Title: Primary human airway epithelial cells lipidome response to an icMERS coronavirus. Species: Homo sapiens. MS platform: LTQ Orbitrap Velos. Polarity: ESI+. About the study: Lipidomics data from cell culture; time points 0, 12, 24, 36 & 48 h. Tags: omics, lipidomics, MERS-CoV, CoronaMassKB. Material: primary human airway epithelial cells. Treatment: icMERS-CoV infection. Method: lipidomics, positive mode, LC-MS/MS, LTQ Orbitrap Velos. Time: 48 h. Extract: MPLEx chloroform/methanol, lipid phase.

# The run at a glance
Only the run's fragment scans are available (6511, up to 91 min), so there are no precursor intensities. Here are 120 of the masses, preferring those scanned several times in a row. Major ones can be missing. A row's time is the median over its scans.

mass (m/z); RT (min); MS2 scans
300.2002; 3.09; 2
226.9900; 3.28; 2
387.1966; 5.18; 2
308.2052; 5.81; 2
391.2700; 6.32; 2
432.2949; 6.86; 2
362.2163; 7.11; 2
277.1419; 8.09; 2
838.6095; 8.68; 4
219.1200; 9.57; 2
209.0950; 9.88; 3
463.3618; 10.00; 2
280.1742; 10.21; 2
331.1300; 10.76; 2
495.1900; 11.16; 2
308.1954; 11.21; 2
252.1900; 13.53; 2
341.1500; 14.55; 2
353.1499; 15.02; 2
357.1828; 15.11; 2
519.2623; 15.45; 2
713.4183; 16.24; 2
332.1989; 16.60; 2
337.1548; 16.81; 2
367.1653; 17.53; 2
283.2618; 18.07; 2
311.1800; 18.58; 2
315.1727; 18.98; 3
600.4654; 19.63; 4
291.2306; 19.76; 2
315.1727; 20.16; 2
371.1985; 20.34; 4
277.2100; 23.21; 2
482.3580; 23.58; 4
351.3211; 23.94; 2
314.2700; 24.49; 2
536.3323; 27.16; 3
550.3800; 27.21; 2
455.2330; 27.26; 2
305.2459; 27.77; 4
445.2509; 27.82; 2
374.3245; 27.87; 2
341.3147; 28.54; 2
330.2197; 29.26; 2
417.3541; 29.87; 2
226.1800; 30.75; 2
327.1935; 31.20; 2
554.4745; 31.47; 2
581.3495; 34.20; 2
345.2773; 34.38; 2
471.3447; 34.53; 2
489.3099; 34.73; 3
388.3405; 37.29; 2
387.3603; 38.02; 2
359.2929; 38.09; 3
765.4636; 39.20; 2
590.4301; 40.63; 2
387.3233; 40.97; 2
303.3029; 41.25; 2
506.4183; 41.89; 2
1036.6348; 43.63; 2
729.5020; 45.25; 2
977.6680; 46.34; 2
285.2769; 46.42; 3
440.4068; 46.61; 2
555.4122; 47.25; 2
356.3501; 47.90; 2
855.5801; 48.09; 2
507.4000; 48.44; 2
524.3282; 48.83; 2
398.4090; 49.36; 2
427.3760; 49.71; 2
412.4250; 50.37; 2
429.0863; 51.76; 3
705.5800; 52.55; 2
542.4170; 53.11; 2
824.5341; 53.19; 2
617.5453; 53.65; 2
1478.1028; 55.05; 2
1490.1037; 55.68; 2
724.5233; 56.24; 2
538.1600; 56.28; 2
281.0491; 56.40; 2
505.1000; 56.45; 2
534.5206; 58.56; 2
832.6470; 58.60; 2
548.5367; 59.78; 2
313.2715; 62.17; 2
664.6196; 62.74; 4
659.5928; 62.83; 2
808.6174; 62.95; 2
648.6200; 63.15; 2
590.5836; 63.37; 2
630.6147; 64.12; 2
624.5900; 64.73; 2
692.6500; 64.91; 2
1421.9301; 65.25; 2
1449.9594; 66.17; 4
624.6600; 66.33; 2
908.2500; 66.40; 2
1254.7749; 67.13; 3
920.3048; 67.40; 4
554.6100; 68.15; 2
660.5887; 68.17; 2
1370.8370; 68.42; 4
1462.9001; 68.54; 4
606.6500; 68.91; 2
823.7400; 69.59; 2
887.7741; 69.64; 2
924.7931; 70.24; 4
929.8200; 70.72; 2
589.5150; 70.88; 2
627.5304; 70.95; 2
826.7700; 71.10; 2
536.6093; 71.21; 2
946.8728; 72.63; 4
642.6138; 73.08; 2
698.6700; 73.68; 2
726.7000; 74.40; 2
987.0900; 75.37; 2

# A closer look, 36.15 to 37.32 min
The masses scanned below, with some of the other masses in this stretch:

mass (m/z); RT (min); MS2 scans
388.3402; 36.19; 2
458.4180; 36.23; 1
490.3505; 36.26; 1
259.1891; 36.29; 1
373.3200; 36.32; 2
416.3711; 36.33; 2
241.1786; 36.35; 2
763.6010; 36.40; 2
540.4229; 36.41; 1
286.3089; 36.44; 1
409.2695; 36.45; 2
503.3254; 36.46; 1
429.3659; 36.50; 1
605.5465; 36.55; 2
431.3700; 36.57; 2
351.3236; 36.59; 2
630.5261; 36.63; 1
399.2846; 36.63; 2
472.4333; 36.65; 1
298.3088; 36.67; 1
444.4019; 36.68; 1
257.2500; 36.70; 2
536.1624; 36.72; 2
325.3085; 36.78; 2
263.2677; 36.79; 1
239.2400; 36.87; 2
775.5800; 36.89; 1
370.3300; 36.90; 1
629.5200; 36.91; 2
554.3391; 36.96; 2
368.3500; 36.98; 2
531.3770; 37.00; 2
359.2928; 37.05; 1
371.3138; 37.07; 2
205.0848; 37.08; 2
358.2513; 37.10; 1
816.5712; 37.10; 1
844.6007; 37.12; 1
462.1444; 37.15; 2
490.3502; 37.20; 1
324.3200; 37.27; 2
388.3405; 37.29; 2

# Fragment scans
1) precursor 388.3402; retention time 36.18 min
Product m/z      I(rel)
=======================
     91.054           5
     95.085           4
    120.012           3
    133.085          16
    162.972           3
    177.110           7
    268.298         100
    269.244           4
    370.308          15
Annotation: Best ion formula, uncertain: C22H46NO4+. Confidence 0.71.
Peaks: m/z 91.054 C7H7+; m/z 268.298 C18H38N+

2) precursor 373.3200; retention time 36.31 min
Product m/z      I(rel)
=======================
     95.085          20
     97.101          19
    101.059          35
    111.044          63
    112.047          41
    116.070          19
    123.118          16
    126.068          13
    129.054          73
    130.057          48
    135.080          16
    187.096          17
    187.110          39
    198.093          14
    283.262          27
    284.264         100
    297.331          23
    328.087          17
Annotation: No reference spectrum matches. No formula scored well. Low-mass fragments fit 135.080 C9H11O+, 116.070 C5H10NO2+, 111.044 C6H7O2+, 97.101 C7H13+, 95.085 C7H11+.

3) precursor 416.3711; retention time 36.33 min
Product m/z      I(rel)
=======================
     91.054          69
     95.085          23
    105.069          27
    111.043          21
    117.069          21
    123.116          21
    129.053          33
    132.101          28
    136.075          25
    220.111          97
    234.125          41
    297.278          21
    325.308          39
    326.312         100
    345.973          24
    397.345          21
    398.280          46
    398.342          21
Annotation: Ion formula C24H50NO4+; adduct and structure open. Confidence 0.91. Likely class: Fatty Acyls. This scan alone may not settle the call.
Peaks: m/z 91.054 C7H7+; m/z 95.085 C7H11+; m/z 105.069 C8H9+; m/z 111.043 C6H7O2+; m/z 117.069 C9H9+; m/z 123.116 C9H15+; m/z 129.053 C6H9O3+; m/z 297.278 C19H37O2+; m/z 325.308 C21H41O2+

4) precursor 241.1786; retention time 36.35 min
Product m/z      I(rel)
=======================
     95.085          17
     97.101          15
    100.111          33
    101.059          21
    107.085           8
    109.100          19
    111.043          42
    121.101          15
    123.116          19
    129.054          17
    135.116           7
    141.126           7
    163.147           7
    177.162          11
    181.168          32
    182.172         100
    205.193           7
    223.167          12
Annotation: Best ion formula, uncertain: C14H25O3+. This ion alone may not settle the call.

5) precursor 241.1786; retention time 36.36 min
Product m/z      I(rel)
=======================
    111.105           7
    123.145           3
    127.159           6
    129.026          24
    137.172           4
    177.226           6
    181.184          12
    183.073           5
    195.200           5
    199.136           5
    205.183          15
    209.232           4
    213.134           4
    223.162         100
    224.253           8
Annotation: Best ion formula, uncertain: C14H25O3+. This ion alone may not settle the call. Much of the strong signal is not assigned to this ion.

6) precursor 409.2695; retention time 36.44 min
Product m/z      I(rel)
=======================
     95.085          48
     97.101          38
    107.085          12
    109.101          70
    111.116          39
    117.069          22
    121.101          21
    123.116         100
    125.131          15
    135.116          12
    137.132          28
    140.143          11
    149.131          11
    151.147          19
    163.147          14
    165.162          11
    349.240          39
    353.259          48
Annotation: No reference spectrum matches. No formula scored well. Low-mass fragments fit 163.147 C12H19+, 151.147 C11H19+, 149.131 C11H17+, 140.143 C9H18N+, 137.132 C10H17+, 135.116 C10H15+, 125.131 C9H17+, 123.116 C9H15+, 121.101 C9H13+, 117.069 C9H9+, 111.116 C8H15+, 109.101 C8H13+, 107.085 C8H11+, 97.101 C7H13+, 95.085 C7H11+.

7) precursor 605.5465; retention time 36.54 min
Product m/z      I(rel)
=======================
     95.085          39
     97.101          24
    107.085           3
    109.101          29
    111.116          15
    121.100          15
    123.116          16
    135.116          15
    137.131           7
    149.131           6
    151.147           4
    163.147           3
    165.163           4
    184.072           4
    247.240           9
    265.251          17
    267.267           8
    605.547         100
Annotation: Likely formula C39H74O5 ([M+H-H2O]+, ion C39H73O4+). Confidence 0.95. Likely class: Glycerolipids.
Peaks: m/z 95.085 C7H11+; m/z 97.101 C7H13+; m/z 107.085 C8H11+; m/z 109.101 C8H13+; m/z 111.116 C8H15+; m/z 121.100 C9H13+; m/z 123.116 C9H15+; m/z 135.116 C10H15+; m/z 137.131 C10H17+; m/z 149.131 C11H17+; m/z 151.147 C11H19+; m/z 163.147 C12H19+; m/z 165.163 C12H21+; m/z 247.240 C18H31+; m/z 265.251 C18H33O+; m/z 267.267 C18H35O+; m/z 605.547 C39H73O4+ precursor

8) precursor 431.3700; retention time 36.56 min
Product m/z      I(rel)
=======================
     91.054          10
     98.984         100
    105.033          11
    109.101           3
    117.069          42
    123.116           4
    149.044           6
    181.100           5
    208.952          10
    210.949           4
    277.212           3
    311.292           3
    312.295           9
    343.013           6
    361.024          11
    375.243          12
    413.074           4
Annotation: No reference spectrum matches. No formula scored well. Low-mass fragments fit 117.069 C9H9+, 91.054 C7H7+.

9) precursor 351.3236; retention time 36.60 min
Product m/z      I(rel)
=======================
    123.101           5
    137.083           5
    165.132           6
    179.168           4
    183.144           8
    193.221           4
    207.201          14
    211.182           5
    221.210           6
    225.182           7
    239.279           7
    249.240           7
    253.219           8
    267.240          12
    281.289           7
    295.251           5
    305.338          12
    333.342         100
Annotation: Ion formula C23H43O2+; adduct and structure open. This scan alone may not settle the call. Much of the strong signal is not assigned to this ion.

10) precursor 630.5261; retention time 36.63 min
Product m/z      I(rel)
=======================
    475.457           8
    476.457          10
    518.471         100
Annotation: Likely inorganic or metal-containing ion. This scan alone may not settle the call. Confidence 0.73.

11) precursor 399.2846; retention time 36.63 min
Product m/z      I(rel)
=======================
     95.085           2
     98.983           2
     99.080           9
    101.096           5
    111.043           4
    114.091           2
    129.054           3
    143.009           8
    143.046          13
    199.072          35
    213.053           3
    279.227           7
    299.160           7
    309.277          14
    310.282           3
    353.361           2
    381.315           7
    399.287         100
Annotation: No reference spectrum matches. Ranked ion formulas (unconfirmed): C24H40NaO3+ 0.31. Low-mass fragments fit 129.054 C6H9O3+, 101.096 C6H13O+, 95.085 C7H11+.

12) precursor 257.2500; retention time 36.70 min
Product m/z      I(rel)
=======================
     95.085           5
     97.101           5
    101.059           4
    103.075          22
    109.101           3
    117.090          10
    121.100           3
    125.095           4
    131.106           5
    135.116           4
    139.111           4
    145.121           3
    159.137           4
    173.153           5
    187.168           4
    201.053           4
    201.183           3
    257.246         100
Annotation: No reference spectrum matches. No formula scored well.

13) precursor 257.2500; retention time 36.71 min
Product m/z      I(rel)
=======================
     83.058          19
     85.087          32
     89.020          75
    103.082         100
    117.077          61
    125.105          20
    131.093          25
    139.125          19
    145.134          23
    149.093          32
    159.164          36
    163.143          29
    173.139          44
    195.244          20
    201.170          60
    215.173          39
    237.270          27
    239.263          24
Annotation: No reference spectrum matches. No formula scored well.

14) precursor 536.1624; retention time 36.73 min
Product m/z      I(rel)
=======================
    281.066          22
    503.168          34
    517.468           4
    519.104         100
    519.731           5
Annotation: Likely siloxane background ion. This scan alone may not settle the call. Confidence 0.93.

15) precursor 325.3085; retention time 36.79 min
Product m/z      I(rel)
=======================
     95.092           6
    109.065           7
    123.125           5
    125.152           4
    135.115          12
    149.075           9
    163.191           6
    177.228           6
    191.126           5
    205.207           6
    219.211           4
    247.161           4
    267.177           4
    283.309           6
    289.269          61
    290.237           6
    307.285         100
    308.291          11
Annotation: Ion formula C21H41O2+; adduct and structure open. This scan alone may not settle the call. Much of the strong signal is not assigned to this ion.

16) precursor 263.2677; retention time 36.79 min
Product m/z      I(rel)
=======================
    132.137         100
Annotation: Best ion formula, uncertain: C14H35N2O2+. Confidence 0.74.
Peaks: m/z 132.137 C7H18NO+

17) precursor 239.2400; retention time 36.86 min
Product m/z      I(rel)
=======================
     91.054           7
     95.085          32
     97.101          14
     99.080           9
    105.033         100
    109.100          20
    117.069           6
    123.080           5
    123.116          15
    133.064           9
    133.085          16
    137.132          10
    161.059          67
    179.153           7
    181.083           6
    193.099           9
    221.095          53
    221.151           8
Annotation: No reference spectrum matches. No formula scored well.

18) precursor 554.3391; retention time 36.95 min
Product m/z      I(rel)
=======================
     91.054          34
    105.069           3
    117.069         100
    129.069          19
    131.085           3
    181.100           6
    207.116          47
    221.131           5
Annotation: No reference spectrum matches. Ranked ion formulas (unconfirmed): C26H53NO9P+ 0.13. Low-mass fragments fit 129.069 C10H9+, 117.069 C9H9+, 91.054 C7H7+.

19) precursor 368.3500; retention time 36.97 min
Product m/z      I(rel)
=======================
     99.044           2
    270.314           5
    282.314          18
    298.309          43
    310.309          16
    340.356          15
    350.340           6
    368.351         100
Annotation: Ion formula C23H46NO2+; adduct and structure open. Confidence 0.99.
Peaks: m/z 270.314 C18H40N+; m/z 282.314 C19H40N+; m/z 298.309 C19H40NO+; m/z 310.309 C20H40NO+; m/z 340.356 C22H46NO+; m/z 350.340 C23H44NO+; m/z 368.351 C23H46NO2+ precursor

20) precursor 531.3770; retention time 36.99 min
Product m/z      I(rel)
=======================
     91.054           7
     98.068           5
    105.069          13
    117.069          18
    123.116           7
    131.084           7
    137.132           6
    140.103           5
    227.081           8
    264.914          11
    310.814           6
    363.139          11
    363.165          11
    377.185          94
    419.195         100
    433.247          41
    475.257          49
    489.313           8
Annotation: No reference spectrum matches. No formula scored well. Low-mass fragments fit 137.132 C10H17+, 123.116 C9H15+, 117.069 C9H9+, 105.069 C8H9+, 91.054 C7H7+.

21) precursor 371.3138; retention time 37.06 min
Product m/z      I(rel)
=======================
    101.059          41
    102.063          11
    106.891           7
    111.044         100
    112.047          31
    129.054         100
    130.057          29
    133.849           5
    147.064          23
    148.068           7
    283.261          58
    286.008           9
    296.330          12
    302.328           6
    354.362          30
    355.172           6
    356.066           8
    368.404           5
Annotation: Tentatively Di(2-ethylhexyl) adipate, CCCCC(CC)COC(=O)CCCCC(=O)OCC(CC)CCCC (C22H42O4, [M+H]+). Confidence 0.68. Likely class: Fatty Acyls.
Peaks: m/z 101.059 C5H9O2+; m/z 111.044 C6H7O2+; m/z 129.054 C6H9O3+; m/z 147.064 C6H11O4+; m/z 283.261 C18H35O2+
Chance of each structure for C22H42O4 [M+H]+: 68% Di(2-ethylhexyl) adipate, CCCCC(CC)COC(=O)CCCCC(=O)OCC(CC)CCCC; 8% Dioctyl adipate, CCCCCCCCOC(=O)CCCCC(=O)OCCCCCCCC; 24% something else

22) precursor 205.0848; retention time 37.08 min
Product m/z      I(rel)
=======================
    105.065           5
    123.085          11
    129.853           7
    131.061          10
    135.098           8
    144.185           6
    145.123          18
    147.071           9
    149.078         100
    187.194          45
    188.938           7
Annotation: Best ion formula, uncertain: C12H13O3+. This scan alone may not settle the call. Much of the strong signal is not assigned to this ion.

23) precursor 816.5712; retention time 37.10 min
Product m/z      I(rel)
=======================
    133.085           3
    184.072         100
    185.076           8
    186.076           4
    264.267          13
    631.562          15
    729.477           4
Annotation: [M+H]+ of PS 38:2, C44H82NO10P. Confidence 0.92.
Peaks: m/z 184.072 C5H15NO4P+; m/z 264.267 C18H34N+; m/z 631.562 C41H75O4+

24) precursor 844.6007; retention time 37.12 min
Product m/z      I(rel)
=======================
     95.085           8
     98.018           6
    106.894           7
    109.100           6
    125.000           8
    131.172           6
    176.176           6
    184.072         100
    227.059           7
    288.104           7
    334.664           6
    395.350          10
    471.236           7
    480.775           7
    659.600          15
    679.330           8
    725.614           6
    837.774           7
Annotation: Likely formula C46H86NO10P ([M+H]+, ion C46H87NO10P+). Confidence 0.77. Likely class: Glycerophospholipids.
Peaks: m/z 95.085 C7H11+; m/z 109.100 C8H13+; m/z 125.000 C2H6O4P+; m/z 184.072 C5H15NO4P+; m/z 395.350 C25H47O3+; m/z 725.614 C44H86O5P+

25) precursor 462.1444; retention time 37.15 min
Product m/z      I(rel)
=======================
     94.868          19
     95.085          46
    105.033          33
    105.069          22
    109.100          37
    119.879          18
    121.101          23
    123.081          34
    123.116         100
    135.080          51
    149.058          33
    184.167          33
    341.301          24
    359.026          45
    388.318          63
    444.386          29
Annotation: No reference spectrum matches. No formula scored well. Low-mass fragments fit 123.116 C9H15+, 121.101 C9H13+, 109.100 C8H13+, 105.069 C8H9+, 95.085 C7H11+.

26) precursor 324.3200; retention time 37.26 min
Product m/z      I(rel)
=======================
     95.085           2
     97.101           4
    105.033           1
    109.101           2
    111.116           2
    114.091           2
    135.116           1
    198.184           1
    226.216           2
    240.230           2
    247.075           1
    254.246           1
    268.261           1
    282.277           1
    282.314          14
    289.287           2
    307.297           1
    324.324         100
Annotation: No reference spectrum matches. No formula scored well. Low-mass fragments fit 111.116 C8H15+, 109.101 C8H13+, 97.101 C7H13+, 95.085 C7H11+.

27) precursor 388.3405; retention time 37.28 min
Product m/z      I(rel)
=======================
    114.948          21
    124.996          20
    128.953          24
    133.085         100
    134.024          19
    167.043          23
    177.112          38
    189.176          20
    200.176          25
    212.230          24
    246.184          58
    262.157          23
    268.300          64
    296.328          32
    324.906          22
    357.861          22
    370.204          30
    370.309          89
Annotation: Ion formula C22H46NO4+; adduct and structure open.

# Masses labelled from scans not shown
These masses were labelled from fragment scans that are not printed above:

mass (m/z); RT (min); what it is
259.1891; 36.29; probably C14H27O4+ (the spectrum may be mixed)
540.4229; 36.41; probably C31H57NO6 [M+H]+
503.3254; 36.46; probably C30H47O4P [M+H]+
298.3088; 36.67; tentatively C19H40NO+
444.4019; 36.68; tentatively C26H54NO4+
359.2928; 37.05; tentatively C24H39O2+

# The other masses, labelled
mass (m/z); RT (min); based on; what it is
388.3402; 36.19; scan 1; tentatively C22H46NO4+
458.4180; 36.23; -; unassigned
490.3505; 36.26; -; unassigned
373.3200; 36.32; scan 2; unassigned
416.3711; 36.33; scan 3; probably C24H50NO4+
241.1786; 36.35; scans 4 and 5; tentatively C14H25O3+
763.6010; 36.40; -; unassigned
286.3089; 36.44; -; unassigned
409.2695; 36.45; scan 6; unassigned
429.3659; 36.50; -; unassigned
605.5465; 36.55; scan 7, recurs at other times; probably C39H74O5 [M+H-H2O]+ (perhaps background, or a peak's tail)
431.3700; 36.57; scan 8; unassigned
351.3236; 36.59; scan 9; probably C23H43O2+ (the spectrum may be mixed)
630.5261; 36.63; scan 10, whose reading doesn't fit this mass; unassigned
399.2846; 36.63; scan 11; unassigned
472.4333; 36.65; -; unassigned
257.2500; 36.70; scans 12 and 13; unassigned
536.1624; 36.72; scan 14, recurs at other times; probably a siloxane background ion (perhaps background, or a peak's tail)
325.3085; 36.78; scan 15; probably C21H41O2+ (the spectrum may be mixed)
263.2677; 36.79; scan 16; tentatively C14H35N2O2+
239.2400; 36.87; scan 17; unassigned
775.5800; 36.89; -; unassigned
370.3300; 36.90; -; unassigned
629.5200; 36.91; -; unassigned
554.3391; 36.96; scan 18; unassigned
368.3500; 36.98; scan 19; C23H46NO2+
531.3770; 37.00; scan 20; unassigned
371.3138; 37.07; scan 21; tentatively Di(2-ethylhexyl) adipate, C22H42O4 [M+H]+, usually a lab contaminant
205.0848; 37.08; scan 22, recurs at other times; tentatively C12H13O3+ (the spectrum may be mixed) (perhaps background, or a peak's tail)
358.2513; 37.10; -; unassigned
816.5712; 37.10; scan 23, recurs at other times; PS 38:2, C44H82NO10P [M+H]+ (perhaps background, or a peak's tail)
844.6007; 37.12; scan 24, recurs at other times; probably C46H86NO10P [M+H]+ (perhaps background, or a peak's tail)
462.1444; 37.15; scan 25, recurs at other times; unassigned (perhaps background, or a peak's tail)
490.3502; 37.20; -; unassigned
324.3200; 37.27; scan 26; unassigned
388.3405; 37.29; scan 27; probably C22H46NO4+